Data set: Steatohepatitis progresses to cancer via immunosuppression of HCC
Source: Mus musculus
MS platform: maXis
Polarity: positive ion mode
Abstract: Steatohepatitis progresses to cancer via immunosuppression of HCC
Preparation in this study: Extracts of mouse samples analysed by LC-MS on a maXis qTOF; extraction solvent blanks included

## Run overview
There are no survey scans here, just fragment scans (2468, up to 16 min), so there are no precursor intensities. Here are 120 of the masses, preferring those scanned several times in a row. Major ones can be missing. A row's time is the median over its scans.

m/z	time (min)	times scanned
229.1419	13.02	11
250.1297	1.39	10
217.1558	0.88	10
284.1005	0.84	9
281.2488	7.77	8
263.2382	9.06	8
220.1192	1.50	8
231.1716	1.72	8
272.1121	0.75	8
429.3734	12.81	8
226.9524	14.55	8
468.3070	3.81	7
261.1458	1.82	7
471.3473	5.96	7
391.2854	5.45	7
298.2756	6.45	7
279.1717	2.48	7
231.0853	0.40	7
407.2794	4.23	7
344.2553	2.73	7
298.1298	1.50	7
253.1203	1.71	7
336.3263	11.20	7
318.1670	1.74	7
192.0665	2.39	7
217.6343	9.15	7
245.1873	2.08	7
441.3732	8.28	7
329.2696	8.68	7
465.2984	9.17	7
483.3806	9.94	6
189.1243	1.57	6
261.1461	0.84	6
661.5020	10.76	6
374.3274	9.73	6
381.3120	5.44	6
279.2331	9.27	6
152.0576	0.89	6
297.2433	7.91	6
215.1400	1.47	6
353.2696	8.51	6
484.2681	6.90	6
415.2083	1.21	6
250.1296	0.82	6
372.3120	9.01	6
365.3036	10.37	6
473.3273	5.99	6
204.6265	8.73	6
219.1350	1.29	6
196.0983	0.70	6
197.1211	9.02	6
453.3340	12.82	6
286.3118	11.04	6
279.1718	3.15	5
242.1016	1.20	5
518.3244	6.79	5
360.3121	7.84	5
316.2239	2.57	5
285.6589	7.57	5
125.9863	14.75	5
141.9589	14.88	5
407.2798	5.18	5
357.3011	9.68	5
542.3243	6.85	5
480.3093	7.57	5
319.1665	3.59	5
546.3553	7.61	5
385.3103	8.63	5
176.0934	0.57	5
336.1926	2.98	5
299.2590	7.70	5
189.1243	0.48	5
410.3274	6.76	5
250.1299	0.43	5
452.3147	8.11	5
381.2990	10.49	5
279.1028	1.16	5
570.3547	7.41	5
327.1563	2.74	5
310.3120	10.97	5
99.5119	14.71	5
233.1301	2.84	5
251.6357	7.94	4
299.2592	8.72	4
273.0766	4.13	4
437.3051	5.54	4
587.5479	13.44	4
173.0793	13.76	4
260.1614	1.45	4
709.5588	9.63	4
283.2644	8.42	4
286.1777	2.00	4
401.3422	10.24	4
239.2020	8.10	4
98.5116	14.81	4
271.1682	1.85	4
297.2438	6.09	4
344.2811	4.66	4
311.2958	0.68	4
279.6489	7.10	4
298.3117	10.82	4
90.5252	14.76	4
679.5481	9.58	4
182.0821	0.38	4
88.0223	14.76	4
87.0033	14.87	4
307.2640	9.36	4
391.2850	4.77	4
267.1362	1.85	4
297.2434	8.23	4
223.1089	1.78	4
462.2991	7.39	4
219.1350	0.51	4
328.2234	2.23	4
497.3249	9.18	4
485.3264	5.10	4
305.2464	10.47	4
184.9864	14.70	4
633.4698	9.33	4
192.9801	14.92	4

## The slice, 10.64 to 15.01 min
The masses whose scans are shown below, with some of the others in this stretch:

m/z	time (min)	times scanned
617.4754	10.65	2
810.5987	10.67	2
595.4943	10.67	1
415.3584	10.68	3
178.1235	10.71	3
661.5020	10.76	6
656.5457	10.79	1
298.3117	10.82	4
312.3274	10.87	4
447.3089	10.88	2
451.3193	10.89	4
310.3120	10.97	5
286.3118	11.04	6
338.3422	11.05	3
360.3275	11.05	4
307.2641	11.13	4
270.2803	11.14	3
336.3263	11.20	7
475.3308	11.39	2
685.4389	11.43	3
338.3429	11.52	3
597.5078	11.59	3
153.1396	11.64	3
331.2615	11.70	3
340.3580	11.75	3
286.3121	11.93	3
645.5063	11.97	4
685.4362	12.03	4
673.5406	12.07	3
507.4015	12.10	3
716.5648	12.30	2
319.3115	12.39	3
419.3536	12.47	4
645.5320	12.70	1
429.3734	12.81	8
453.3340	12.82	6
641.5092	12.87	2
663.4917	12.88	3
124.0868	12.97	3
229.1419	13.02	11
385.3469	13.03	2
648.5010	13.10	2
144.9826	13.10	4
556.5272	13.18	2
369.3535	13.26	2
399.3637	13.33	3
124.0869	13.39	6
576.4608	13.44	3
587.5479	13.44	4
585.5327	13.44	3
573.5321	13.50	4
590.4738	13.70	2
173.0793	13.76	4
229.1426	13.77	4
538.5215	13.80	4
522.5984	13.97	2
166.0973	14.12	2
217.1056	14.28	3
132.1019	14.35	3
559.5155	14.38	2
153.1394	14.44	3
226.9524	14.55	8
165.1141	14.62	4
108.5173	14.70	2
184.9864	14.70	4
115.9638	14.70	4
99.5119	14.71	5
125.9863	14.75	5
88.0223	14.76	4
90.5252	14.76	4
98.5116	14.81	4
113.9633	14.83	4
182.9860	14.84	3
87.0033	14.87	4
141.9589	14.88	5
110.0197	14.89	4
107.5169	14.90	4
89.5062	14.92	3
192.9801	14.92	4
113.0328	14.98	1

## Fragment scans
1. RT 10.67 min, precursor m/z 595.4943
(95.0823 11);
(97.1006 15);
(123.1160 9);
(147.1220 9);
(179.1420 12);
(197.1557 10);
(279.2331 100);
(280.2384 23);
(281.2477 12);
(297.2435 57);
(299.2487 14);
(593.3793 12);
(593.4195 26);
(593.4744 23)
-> The ion is C36H67O6+.
Peak assignments: m/z 97.1006 C7H13+ | m/z 123.1160 C9H15+ | m/z 179.1420 C12H19O+ | m/z 279.2331 C18H31O2+ | m/z 281.2477 C18H33O2+ | m/z 297.2435 C18H33O3+

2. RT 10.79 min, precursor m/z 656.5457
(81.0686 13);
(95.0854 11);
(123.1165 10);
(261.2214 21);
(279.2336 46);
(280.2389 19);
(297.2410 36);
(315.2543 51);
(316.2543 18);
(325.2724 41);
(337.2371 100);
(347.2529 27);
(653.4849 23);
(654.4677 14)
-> Fragments with one fitting formula: 95.0854 C7H11+.

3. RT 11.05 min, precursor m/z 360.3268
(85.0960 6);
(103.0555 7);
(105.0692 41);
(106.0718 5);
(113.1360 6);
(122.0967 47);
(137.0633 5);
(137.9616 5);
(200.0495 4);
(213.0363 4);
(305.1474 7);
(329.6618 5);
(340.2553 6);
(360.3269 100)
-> Likely formula C24H41NO ([M+H]+, ion C24H42NO+).
Peak assignments: m/z 103.0555 C8H7+ | m/z 105.0692 C8H9+ | m/z 122.0967 C8H12N+ | m/z 360.3269 C24H42NO+ precursor
Possible structures for C24H41NO [M+H]+ (probability): C16 0 N-Acyl 2-phenylethylamine, CCCCCCCCCCCCCCCC(=O)NCCc1ccccc1 0.14 | N-[(4-methylphenyl)methyl]hexadecanamide, CCCCCCCCCCCCCCCC(=O)NCc1ccc(C)cc1 0.03 | other 0.83

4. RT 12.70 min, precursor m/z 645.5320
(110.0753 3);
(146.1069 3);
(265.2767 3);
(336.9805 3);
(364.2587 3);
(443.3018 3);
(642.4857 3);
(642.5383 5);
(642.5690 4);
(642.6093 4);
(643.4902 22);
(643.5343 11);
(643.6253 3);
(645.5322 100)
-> No confident match or formula.

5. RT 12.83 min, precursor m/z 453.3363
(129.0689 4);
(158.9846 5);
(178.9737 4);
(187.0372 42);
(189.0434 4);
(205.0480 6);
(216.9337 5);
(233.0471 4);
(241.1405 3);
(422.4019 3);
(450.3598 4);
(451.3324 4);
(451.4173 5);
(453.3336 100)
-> Best ion formula, uncertain: C30H45O3+.

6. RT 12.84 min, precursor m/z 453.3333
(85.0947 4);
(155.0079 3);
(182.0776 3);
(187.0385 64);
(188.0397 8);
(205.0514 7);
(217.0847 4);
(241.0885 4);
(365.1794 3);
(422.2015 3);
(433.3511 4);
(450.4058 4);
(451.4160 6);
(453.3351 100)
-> Best ion formula, uncertain: C30H45O3+. This scan alone may not settle the call.
Peak assignments: m/z 187.0385 C11H7O3+ | m/z 217.0847 C13H13O3+ | m/z 453.3351 C30H45O3+ precursor

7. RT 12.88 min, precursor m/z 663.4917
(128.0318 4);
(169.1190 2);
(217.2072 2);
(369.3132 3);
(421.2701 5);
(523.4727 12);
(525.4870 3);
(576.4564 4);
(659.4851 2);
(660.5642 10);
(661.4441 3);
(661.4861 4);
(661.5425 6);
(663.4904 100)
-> Best ion formula, uncertain: C36H72O8P+. This scan alone may not settle the call.

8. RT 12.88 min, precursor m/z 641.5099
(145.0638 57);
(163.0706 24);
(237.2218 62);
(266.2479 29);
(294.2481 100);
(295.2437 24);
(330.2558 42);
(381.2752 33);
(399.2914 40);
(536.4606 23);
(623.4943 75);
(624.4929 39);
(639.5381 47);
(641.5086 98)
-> Best ion formula, uncertain: C36H69N2O7+.

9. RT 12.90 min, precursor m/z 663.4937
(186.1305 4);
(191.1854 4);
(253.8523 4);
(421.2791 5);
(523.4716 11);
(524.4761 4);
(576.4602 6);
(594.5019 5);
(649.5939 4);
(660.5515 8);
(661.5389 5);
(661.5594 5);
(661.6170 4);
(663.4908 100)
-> Best ion formula, uncertain: C36H72O8P+. This scan alone may not settle the call.

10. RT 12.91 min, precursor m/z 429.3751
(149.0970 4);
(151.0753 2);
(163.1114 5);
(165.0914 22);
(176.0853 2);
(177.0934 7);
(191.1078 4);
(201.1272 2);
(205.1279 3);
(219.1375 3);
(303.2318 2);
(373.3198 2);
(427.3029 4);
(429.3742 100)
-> Likely formula C29H48O2 ([M+H]+, ion C29H49O2+).
Peak assignments: m/z 149.0970 C10H13O+ | m/z 151.0753 C9H11O2+ | m/z 163.1114 C11H15O+ | m/z 165.0914 C10H13O2+ | m/z 191.1078 C12H15O2+ | m/z 201.1272 C14H17O+ | m/z 219.1375 C14H19O2+ | m/z 303.2318 C20H31O2+ | m/z 429.3742 C29H49O2+ precursor
Possible structures for C29H48O2 [M+H]+ (probability): Cc1c(C)c2c(c(C)c1O)CCC(C)(C=CCC(C)CCCC(C)CCCC(C)C)O2 0.25 | Cc1c(C)c2c(c(C)c1O)CCC(C)(CCCC(C)CCCC(C)CCC1CC1C)O2 0.04 | C=C(C)C(CCC(C)CCCC(C)C)CCC1(C)CCc2c(C)c(O)c(C)c(C)c2O1 0.03 | other 0.68

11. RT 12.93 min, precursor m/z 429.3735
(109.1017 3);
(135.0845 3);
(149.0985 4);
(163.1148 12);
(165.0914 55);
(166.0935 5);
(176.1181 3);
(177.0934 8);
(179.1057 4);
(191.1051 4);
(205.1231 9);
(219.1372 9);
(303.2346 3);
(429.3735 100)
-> The ion is C29H49O2+. This scan alone may not settle the call.
Peak assignments: m/z 109.1017 C8H13+ | m/z 165.0914 C10H13O2+ | m/z 179.1057 C11H15O2+ | m/z 205.1231 C13H17O2+ | m/z 219.1372 C14H19O2+ | m/z 303.2346 C20H31O2+ | m/z 429.3735 C29H49O2+ precursor

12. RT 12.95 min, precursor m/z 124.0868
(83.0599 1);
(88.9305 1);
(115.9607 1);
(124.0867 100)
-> Best ion formula, uncertain: C6H10N3+.

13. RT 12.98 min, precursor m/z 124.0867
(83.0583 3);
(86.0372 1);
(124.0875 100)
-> The ion is C6H10N3+. This scan alone may not settle the call.

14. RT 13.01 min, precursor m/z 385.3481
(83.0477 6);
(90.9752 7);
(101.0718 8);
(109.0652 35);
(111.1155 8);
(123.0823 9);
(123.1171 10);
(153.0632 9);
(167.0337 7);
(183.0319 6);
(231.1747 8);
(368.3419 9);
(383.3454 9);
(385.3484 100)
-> Best ion formula, uncertain: C27H45O+.

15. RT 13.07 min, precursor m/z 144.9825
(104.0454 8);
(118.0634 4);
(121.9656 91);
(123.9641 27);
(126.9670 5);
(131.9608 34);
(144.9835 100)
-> Likely inorganic or metal-containing ion.

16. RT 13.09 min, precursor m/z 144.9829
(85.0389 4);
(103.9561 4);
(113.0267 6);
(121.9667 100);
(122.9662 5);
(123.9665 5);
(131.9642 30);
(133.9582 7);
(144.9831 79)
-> Best ion formula, uncertain: C5H2N2NaS+. This scan alone may not settle the call. Some main peaks are unassigned, so the spectrum may be mixed.

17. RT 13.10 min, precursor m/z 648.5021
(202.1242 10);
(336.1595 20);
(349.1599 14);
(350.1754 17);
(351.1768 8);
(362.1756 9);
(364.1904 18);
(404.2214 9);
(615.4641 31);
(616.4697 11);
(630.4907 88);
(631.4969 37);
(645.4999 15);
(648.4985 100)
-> Best ion formula, uncertain: C42H66NO4+.
Peak assignments: m/z 202.1242 C13H16NO+ | m/z 336.1595 C21H22NO3+ | m/z 350.1754 C22H24NO3+ | m/z 364.1904 C23H26NO3+ | m/z 630.4907 C42H64NO3+ | m/z 648.4985 C42H66NO4+ precursor

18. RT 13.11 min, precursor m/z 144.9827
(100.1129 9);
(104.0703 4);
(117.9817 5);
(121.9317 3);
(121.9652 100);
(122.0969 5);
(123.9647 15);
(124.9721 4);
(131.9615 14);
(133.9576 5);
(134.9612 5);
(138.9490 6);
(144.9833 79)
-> Likely inorganic or metal-containing ion.

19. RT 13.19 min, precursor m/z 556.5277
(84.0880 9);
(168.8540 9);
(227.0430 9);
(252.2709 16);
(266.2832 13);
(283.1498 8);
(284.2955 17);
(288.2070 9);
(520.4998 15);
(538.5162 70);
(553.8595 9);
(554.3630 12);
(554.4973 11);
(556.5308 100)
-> The ion is C34H70NO4+. This scan alone may not settle the call.
Peak assignments: m/z 252.2709 C17H34N+ | m/z 266.2832 C18H36N+ | m/z 284.2955 C18H38NO+ | m/z 538.5162 C34H68NO3+ | m/z 556.5308 C34H70NO4+ precursor

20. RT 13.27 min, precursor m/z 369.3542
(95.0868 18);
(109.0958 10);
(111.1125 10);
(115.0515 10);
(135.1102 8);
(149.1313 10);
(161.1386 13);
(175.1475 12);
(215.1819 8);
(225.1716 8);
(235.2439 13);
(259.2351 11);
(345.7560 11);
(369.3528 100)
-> The ion is C27H45+. This scan alone may not settle the call.

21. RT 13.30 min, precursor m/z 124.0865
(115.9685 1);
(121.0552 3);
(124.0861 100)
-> Best ion formula, uncertain: C6H10N3+. This scan alone may not settle the call.

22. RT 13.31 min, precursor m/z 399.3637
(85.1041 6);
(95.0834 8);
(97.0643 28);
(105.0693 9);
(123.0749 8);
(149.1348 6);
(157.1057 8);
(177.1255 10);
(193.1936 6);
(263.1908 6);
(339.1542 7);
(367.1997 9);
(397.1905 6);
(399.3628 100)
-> The ion is C28H47O+. This scan alone may not settle the call.

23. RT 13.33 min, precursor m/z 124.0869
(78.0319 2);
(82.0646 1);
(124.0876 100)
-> Likely formula C6H9N3 ([M+H]+, ion C6H10N3+).

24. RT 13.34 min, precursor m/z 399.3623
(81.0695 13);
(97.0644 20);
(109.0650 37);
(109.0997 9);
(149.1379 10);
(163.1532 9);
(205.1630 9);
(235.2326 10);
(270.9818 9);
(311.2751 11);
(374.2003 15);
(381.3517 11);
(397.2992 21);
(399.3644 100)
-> Likely formula C28H46O ([M+H]+, ion C28H47O+).

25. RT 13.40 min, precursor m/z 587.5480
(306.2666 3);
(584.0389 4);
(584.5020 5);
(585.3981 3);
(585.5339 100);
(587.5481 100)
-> Best ion formula, uncertain: C36H72N2NaO2+. Another ion of the same compound would help confirm this.

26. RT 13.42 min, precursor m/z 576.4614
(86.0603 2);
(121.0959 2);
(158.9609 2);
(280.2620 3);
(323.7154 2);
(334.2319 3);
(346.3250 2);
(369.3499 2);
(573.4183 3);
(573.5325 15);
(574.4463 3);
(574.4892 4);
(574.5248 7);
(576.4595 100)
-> Best ion formula, uncertain: C33H63NNaO5+. Another ion of the same compound would help confirm this.

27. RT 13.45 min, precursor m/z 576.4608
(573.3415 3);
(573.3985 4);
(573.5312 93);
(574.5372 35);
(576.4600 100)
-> Best ion formula, uncertain: C33H63NNaO5+. Some main peaks are unassigned, so the spectrum may be mixed.

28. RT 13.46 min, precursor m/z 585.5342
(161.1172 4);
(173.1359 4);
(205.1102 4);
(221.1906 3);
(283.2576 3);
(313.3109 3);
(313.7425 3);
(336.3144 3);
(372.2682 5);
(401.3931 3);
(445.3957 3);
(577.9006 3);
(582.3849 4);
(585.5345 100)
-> The ion is C36H70N2NaO2+. Another ion of the same compound would help confirm this.

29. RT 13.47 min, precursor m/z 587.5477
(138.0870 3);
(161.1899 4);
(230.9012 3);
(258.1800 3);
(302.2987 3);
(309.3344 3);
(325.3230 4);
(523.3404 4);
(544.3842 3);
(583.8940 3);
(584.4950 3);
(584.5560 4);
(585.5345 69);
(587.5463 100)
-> The ion is C36H72N2NaO2+. Another ion of the same compound would help confirm this.

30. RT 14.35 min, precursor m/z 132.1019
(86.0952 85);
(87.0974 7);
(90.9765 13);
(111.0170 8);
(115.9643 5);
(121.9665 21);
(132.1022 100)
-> Likely formula C6H13NO2 ([M+H]+, ion C6H14NO2+). This scan alone may not settle the call.
Peak assignments: m/z 86.0952 C5H12N+ | m/z 132.1022 C6H14NO2+ precursor
Possible structures for C6H13NO2 [M+H]+ (probability): Isoleucine, CCC(C)C(N)C(=O)O 0.27 | Leucine, CC(C)CC(N)C(=O)O 0.04 | other 0.69

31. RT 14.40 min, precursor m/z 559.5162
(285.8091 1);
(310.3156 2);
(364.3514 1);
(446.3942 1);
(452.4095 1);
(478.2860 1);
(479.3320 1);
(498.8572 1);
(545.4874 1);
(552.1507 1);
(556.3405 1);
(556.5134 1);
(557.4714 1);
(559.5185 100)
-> The ion is C34H68N2NaO2+. Another ion of the same compound would help confirm this.

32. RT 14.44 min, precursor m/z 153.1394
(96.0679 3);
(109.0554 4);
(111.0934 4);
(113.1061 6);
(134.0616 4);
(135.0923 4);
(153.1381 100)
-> The ion is C9H17N2+. This scan alone may not settle the call.

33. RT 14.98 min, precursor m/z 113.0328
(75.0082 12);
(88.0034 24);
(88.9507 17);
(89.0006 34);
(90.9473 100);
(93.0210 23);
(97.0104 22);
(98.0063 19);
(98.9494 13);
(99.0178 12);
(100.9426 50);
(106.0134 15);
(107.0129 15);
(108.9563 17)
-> Fragments with one fitting formula: 99.0178 C3H3N2O2+.

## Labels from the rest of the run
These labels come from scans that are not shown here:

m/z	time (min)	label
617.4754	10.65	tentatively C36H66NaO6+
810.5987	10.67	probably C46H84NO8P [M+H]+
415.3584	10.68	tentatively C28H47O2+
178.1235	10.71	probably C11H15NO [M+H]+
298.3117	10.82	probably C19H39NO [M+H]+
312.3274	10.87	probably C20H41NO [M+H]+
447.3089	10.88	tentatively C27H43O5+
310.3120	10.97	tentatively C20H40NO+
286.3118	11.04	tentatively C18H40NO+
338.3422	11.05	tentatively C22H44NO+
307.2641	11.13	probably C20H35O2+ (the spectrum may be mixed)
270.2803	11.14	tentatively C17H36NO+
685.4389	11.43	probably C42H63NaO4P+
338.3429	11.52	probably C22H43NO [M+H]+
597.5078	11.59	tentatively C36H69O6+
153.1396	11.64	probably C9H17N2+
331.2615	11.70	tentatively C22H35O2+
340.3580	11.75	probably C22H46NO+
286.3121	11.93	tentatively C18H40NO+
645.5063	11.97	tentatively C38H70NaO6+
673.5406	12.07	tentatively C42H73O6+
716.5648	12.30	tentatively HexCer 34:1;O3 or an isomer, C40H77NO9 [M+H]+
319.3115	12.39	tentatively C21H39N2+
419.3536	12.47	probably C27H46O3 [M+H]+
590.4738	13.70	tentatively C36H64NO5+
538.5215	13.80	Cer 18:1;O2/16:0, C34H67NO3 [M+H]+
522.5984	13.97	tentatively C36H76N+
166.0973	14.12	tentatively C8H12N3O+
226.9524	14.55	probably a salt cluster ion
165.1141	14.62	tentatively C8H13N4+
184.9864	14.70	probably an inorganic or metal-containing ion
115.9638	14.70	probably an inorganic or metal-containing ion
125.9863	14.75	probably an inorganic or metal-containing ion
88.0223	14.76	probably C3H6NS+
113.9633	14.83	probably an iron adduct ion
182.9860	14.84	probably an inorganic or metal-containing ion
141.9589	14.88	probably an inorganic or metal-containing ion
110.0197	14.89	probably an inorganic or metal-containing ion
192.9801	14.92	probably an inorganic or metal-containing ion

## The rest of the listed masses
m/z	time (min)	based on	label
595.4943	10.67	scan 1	C36H67O6+
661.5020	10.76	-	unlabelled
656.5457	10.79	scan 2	unlabelled
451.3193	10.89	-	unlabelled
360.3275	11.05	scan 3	probably C24H41NO [M+H]+
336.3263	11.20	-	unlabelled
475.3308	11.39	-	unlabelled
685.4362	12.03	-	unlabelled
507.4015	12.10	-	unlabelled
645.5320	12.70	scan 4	unlabelled
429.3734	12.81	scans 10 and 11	probably C29H48O2 [M+H]+
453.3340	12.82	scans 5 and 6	tentatively C30H45O3+
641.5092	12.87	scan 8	tentatively C36H69N2O7+
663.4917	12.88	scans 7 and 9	tentatively C36H72O8P+
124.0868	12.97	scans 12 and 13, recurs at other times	tentatively C6H10N3+ (perhaps background, or a peak's tail)
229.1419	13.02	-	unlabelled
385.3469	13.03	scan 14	tentatively C27H45O+
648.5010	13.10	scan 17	tentatively C42H66NO4+
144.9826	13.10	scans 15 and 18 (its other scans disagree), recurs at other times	probably an inorganic or metal-containing ion (perhaps background, or a peak's tail)
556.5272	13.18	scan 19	probably C34H70NO4+
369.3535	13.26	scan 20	probably C27H45+
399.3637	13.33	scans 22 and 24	probably C28H46O [M+H]+
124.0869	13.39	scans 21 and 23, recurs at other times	probably C6H9N3 [M+H]+ (perhaps background, or a peak's tail)
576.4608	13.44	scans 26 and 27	tentatively C33H63NNaO5+
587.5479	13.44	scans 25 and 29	tentatively C36H72N2NaO2+
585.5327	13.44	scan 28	probably C36H70N2NaO2+
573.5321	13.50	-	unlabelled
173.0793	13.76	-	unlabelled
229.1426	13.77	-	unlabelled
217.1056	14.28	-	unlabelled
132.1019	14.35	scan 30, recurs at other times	probably C6H13NO2 [M+H]+ (perhaps background, or a peak's tail)
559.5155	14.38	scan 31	probably C34H68N2NaO2+
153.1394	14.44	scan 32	probably C9H17N2+
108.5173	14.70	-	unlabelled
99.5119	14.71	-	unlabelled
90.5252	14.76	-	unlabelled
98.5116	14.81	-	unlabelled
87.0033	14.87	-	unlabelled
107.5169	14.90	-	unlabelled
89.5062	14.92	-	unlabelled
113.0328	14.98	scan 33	unlabelled